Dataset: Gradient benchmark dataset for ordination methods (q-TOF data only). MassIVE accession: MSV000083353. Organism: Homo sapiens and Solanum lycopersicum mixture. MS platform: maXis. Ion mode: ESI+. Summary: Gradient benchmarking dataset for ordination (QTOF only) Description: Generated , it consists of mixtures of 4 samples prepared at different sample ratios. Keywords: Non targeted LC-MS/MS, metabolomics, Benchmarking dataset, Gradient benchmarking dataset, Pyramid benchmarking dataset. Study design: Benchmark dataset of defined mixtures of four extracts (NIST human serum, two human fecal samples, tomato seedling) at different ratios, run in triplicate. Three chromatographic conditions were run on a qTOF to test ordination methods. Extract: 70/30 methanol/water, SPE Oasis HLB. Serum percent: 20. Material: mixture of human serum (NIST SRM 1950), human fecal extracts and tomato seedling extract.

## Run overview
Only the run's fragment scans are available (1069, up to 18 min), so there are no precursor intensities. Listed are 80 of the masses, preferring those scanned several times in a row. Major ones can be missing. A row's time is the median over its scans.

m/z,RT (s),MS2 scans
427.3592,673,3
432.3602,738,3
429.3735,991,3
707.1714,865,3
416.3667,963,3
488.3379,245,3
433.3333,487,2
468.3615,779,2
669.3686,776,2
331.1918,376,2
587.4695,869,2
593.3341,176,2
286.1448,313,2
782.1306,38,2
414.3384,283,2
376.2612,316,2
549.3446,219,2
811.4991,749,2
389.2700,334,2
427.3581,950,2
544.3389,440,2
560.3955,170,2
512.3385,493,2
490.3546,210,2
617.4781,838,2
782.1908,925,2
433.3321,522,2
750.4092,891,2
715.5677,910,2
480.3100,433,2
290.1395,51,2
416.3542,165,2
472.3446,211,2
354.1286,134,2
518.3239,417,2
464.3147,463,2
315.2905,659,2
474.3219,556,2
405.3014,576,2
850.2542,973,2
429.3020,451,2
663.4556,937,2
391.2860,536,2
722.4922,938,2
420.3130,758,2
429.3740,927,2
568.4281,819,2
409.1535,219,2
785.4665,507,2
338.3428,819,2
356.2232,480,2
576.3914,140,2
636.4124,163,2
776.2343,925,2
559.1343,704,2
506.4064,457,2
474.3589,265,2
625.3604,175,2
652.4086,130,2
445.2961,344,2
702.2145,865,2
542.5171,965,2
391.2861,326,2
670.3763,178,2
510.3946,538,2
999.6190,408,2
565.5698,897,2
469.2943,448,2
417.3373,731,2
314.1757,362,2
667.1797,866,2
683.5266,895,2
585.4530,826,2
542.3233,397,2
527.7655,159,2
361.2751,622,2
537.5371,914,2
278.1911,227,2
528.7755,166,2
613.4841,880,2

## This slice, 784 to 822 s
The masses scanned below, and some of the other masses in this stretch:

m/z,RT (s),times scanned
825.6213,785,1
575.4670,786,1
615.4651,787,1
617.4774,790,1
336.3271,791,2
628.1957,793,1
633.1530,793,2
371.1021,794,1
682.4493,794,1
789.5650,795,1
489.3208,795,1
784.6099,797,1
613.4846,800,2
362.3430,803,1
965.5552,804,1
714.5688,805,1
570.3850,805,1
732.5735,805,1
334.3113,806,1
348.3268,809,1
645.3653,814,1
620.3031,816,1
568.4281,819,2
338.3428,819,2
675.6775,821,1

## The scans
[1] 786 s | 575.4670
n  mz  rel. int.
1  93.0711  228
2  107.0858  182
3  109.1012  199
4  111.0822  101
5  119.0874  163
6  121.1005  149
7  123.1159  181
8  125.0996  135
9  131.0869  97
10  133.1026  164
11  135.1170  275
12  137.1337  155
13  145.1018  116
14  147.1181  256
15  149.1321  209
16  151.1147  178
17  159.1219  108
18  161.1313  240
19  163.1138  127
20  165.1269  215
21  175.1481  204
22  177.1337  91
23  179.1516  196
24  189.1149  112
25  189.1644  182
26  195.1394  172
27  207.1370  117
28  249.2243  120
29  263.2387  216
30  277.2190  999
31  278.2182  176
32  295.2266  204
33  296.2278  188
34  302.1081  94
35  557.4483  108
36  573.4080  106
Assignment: The ion is C36H63O5+. This scan alone may not settle the call.

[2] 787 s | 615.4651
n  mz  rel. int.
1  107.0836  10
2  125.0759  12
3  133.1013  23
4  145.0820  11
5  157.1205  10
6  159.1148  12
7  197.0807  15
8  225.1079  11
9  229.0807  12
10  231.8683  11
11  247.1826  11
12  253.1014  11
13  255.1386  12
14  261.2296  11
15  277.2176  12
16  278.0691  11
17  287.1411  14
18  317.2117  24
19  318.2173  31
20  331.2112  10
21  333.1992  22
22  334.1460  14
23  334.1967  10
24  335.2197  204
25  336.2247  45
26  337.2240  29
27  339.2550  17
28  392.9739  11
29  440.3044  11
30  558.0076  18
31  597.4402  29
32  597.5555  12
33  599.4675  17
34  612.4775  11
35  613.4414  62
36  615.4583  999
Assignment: Ion C36H64NaO6+, likely [M+Na]+ of C36H64O6; structure open. This scan alone may not settle the call. Confidence 0.78.
Peak assignments:
- m/z 133.1013 C10H13+
- m/z 197.0807 C10H13O4+
- m/z 255.1386 C17H19O2+
- m/z 277.2176 C18H29O2+
- m/z 317.2117 C20H29O3+
- m/z 335.2197 C18H32NaO4+
- m/z 339.2550 C20H35O4+
- m/z 615.4583 C36H64NaO6+ precursor

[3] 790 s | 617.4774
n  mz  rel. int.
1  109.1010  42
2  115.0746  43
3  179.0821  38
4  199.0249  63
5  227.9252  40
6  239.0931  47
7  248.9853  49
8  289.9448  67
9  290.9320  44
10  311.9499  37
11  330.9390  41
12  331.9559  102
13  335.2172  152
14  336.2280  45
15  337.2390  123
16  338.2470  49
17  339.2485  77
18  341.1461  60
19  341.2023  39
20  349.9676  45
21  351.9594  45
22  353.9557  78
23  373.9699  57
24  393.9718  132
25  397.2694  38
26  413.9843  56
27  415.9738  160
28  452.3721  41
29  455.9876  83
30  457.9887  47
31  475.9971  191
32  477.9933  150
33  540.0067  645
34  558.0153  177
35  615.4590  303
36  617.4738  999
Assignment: Ion formula probably C36H66NaO6+. This scan alone may not settle the call.

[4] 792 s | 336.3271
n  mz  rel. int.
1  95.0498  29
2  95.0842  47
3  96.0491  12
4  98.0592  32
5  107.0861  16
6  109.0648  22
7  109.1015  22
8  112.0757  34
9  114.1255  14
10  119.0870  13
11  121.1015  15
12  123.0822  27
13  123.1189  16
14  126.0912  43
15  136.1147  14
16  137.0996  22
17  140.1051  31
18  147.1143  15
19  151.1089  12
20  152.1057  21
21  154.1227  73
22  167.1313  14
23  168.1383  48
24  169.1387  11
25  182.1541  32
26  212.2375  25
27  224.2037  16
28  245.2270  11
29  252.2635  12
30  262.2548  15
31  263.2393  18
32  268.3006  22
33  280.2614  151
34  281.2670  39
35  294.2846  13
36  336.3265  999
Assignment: The ion is C22H42NO+. This scan alone may not settle the call. Confidence 0.96.
Peak assignments:
- m/z 95.0498 C6H7O+
- m/z 98.0592 C5H8NO+
- m/z 107.0861 C8H11+
- m/z 109.0648 C7H9O+
- m/z 109.1015 C8H13+
- m/z 112.0757 C6H10NO+
- m/z 121.1015 C9H13+
- m/z 126.0912 C7H12NO+
- m/z 154.1227 C9H16NO+
- m/z 168.1383 C10H18NO+
- m/z 182.1541 C11H20NO+
- m/z 212.2375 C14H30N+
- m/z 268.3006 C18H38N+ (loss of C4H4O)
- m/z 336.3265 C22H42NO+ precursor

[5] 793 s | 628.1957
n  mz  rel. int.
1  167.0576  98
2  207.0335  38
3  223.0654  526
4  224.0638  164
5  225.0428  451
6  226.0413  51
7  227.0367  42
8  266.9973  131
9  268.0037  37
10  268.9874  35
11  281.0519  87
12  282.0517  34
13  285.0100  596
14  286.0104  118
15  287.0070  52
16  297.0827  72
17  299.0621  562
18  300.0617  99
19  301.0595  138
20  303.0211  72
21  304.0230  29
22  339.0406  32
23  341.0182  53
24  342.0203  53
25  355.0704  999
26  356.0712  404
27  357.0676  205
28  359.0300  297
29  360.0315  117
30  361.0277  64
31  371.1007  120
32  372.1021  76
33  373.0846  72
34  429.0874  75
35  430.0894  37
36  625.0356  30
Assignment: Likely siloxane background ion. Confidence 0.95.

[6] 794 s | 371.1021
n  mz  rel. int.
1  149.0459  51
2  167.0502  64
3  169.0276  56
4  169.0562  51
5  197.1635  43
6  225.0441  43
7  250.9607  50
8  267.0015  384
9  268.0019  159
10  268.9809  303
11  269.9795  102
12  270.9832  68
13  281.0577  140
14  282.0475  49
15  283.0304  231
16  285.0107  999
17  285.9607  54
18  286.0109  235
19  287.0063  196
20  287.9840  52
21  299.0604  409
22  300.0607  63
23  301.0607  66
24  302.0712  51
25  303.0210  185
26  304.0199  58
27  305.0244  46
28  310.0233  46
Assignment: Likely siloxane background ion. Confidence 0.95.

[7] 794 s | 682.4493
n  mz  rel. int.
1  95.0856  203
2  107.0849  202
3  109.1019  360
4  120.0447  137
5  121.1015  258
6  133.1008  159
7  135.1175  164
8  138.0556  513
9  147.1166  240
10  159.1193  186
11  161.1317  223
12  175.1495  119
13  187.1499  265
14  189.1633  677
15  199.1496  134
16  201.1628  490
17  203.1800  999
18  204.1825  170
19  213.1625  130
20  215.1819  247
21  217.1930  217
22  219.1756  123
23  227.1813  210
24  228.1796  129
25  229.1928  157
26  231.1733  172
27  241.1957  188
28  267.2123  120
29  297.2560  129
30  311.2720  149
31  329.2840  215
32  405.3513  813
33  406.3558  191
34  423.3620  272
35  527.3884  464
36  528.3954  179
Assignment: Tentatively 7-Epizucchini factor A, CC1(COC(=O)c2ccccc2)CCC2(C)CCC3(C)C4=C(CCC3(C)C2C1)C1(C)CCC(OC(=O)c2ccc(N)cc2)C(C)(C)C1CC4O or a related isomer (C44H59NO5, [M+H]+). Confidence 0.51.
Peak assignments:
- m/z 95.0856 C7H11+
- m/z 107.0849 C8H11+
- m/z 109.1019 C8H13+
- m/z 120.0447 C7H6NO+
- m/z 121.1015 C9H13+
- m/z 133.1008 C10H13+
- m/z 135.1175 C10H15+
- m/z 138.0556 C7H8NO2+
- m/z 147.1166 C11H15+
- m/z 161.1317 C12H17+
- m/z 189.1633 C14H21+
- m/z 203.1800 C15H23+
- m/z 219.1756 C15H23O+
- m/z 241.1957 C18H25+
- m/z 267.2123 C20H27+
- m/z 329.2840 C23H37O+
- m/z 405.3513 C30H45+
- m/z 423.3620 C30H47O+
- m/z 527.3884 C37H51O2+
- m/z 528.3954 C37H52O2+•
Ranked candidates for C44H59NO5 [M+H]+:
- 7-Epizucchini factor A, CC1(COC(=O)c2ccccc2)CCC2(C)CCC3(C)C4=C(CCC3(C)C2C1)C1(C)CCC(OC(=O)c2ccc(N)cc2)C(C)(C)C1CC4O: 0.30
- none of these: 0.70

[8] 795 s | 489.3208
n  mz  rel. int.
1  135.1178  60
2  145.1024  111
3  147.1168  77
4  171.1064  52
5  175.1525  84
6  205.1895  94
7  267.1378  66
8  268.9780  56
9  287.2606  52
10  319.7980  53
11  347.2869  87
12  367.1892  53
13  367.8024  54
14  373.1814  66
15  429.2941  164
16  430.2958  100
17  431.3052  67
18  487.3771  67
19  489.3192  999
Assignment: Ion formula probably C27H46NaO6+. This scan alone may not settle the call.

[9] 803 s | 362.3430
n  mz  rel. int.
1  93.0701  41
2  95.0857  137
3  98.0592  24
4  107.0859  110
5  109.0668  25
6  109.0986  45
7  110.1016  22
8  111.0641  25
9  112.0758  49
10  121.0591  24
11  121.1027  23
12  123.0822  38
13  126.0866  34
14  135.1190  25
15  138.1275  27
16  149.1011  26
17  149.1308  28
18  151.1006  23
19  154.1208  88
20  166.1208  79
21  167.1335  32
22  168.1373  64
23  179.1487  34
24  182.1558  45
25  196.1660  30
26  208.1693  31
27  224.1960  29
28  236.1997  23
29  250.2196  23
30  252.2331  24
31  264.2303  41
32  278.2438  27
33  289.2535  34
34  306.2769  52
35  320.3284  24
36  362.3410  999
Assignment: A weak lead: FA 20:3 amide of isobutylamine, C24H43NO, [M+H]+.

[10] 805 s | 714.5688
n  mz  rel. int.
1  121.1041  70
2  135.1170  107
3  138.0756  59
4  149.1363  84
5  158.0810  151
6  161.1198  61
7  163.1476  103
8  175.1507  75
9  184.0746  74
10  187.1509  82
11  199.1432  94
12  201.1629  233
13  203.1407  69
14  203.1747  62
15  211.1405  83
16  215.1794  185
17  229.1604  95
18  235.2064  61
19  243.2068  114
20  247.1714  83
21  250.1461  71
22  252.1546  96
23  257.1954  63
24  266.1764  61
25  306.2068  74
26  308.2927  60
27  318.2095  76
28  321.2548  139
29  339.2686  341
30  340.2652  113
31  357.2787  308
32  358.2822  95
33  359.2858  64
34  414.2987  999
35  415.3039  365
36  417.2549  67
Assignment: Ion C44H76NO6+, likely [M+H]+ of C44H75NO6; structure open. Confidence 0.86. Likely class: Steroids and steroid derivatives.
Peak assignments:
- m/z 135.1170 C10H15+
- m/z 138.0756 C4H12NO4+
- m/z 158.0810 C7H12NO3+
- m/z 163.1476 C12H19+
- m/z 201.1629 C15H21+
- m/z 215.1794 C16H23+
- m/z 235.2064 C16H27O+
- m/z 266.1764 C15H24NO3+
- m/z 306.2068 C18H28NO3+
- m/z 339.2686 C24H35O+
- m/z 340.2652 C23H34NO+
- m/z 357.2787 C24H37O2+
Ranked candidates for C44H75NO6 [M+H]+:
- CCCCCCCCC=CCCCCCCCC(=O)OC1CCC2(C)C(CCC3C2CC(O)C2(C)C(C(C)CCC(=O)NCC(=O)O)CCC32)C1 (in silico): 0.14
- none of these: 0.86

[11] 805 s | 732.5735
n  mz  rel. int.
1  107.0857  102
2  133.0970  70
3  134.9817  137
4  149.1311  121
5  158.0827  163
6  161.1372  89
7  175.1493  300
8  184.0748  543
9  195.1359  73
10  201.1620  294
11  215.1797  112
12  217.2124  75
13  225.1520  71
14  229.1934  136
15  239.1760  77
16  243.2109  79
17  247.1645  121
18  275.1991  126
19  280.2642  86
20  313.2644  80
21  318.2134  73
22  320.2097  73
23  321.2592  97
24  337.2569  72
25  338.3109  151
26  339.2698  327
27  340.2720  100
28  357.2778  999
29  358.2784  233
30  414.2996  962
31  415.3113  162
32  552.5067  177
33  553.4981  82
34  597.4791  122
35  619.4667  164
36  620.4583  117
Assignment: Neutral losses: C6H12O6 to 552.5067. Small ions: 133.0970 C5H13N2O2+, 107.0857 C8H11+.

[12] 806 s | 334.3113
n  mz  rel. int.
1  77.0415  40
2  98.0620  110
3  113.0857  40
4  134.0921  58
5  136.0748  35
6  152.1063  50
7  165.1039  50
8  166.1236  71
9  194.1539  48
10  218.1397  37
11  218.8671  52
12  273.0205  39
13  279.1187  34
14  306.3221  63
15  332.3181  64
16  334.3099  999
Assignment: Ion formula probably C22H40NO+.

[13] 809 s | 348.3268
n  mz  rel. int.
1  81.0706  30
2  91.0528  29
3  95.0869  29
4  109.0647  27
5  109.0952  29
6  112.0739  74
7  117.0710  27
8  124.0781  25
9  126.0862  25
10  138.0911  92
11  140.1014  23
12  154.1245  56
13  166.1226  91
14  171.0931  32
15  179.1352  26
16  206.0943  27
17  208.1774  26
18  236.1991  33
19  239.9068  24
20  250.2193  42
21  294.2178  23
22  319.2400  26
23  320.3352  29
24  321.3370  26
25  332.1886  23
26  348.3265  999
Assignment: Ion formula probably C23H42NO+.

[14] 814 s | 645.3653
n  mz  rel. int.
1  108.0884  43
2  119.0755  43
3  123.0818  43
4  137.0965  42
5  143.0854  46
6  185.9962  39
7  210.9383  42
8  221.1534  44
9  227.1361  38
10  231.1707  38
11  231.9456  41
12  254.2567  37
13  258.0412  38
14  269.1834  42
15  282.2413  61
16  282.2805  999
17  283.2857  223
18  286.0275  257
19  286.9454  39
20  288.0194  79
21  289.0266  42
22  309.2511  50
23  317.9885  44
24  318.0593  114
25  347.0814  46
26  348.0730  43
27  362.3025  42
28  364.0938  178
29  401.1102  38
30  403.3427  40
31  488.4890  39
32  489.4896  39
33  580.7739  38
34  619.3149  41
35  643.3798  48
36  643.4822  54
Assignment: Ion C36H54ClN2O6+, likely [M+H]+ of C36H53ClN2O6; structure open. Confidence 0.75.
Peak assignments:
- m/z 137.0965 C9H13O+
- m/z 143.0854 C11H11+
- m/z 221.1534 C14H21O2+
- m/z 282.2805 C18H36NO+
- m/z 286.0275 C15H9ClNO3+
- m/z 289.0266 C15H10ClO4+
- m/z 364.0938 C18H19ClNO5+
Ranked candidates for C36H53ClN2O6 [M+H]+:
- CCCCCCCCCCCCCCCC(=O)NCCOCc1nc(C)c(C(=O)OC)c(-c2ccccc2Cl)c1C(=O)OCC (in silico): 0.23
- none of these: 0.77

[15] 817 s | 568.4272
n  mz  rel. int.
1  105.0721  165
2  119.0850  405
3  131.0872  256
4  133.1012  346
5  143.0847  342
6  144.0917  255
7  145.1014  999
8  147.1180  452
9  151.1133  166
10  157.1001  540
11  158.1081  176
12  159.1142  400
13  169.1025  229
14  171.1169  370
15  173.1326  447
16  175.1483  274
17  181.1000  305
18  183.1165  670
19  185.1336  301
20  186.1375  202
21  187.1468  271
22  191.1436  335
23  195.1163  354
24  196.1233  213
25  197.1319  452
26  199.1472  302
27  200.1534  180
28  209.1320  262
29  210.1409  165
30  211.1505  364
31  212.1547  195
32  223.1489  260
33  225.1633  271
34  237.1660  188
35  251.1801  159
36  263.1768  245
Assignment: Small ions: 173.1326 C13H17+, 171.1169 C13H15+, 145.1014 C11H13+, 133.1012 C10H13+, 119.0850 C9H11+.

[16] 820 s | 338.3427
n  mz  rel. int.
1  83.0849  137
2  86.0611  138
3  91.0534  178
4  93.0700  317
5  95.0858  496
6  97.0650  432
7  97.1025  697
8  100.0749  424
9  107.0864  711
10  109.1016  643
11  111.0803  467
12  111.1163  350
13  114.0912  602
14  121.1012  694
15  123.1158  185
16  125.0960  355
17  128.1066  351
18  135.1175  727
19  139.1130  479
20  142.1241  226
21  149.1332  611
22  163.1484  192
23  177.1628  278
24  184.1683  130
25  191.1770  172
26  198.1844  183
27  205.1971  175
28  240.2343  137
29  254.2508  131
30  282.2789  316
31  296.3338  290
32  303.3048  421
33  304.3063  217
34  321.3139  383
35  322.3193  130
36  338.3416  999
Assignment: Ion C22H44NO+, likely [M+H]+ of C22H43NO; structure open. Confidence 0.97. Likely class: Fatty Acyls.
Peak assignments:
- m/z 83.0849 C6H11+
- m/z 86.0611 C4H8NO+
- m/z 91.0534 C7H7+
- m/z 93.0700 C7H9+
- m/z 95.0858 C7H11+
- m/z 97.0650 C6H9O+
- m/z 100.0749 C5H10NO+
- m/z 107.0864 C8H11+
- m/z 109.1016 C8H13+
- m/z 111.0803 C7H11O+
- m/z 111.1163 C8H15+
- m/z 114.0912 C6H12NO+
- m/z 121.1012 C9H13+
- m/z 125.0960 C8H13O+
- m/z 128.1066 C7H14NO+
- m/z 135.1175 C10H15+
- m/z 149.1332 C11H17+
- m/z 163.1484 C12H19+
- m/z 282.2789 C18H36NO+ (loss of C4H8)
- m/z 303.3048 C22H39+ (loss of H2O + NH3)
- m/z 321.3139 C22H41O+ (loss of NH3)
- m/z 338.3416 C22H44NO+ precursor

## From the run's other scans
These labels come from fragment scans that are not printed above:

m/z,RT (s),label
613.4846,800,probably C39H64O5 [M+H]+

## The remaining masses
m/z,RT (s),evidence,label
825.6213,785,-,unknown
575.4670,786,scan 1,probably C36H63O5+
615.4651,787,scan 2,probably C36H64O6 [M+Na]+
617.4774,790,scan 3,tentatively C36H66NaO6+
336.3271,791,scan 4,probably C22H42NO+
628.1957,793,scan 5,probably a siloxane background ion
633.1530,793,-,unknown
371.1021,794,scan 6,probably a siloxane background ion
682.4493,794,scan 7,"tentatively 7-Epizucchini factor A or an isomer, C44H59NO5 [M+H]+"
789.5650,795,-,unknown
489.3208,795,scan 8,tentatively C27H46NaO6+
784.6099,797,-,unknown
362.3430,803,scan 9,"tentatively FA 20:3 amide of isobutylamine, C24H43NO [M+H]+"
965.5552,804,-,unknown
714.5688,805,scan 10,probably C44H75NO6 [M+H]+
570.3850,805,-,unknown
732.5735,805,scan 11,unknown
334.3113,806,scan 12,tentatively C22H40NO+
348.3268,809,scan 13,tentatively C23H42NO+
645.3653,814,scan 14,probably C36H53ClN2O6 [M+H]+
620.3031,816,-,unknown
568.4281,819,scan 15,unknown
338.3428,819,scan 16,probably C22H43NO [M+H]+
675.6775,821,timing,probably [2M+H]+ of the molecule that gives 338.3428 (C22H43NO)

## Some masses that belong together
- At 819 s, 2 masses probably come from one molecule, C22H43NO: 338.3428 [M+H]+ and 675.6775 [2M+H]+.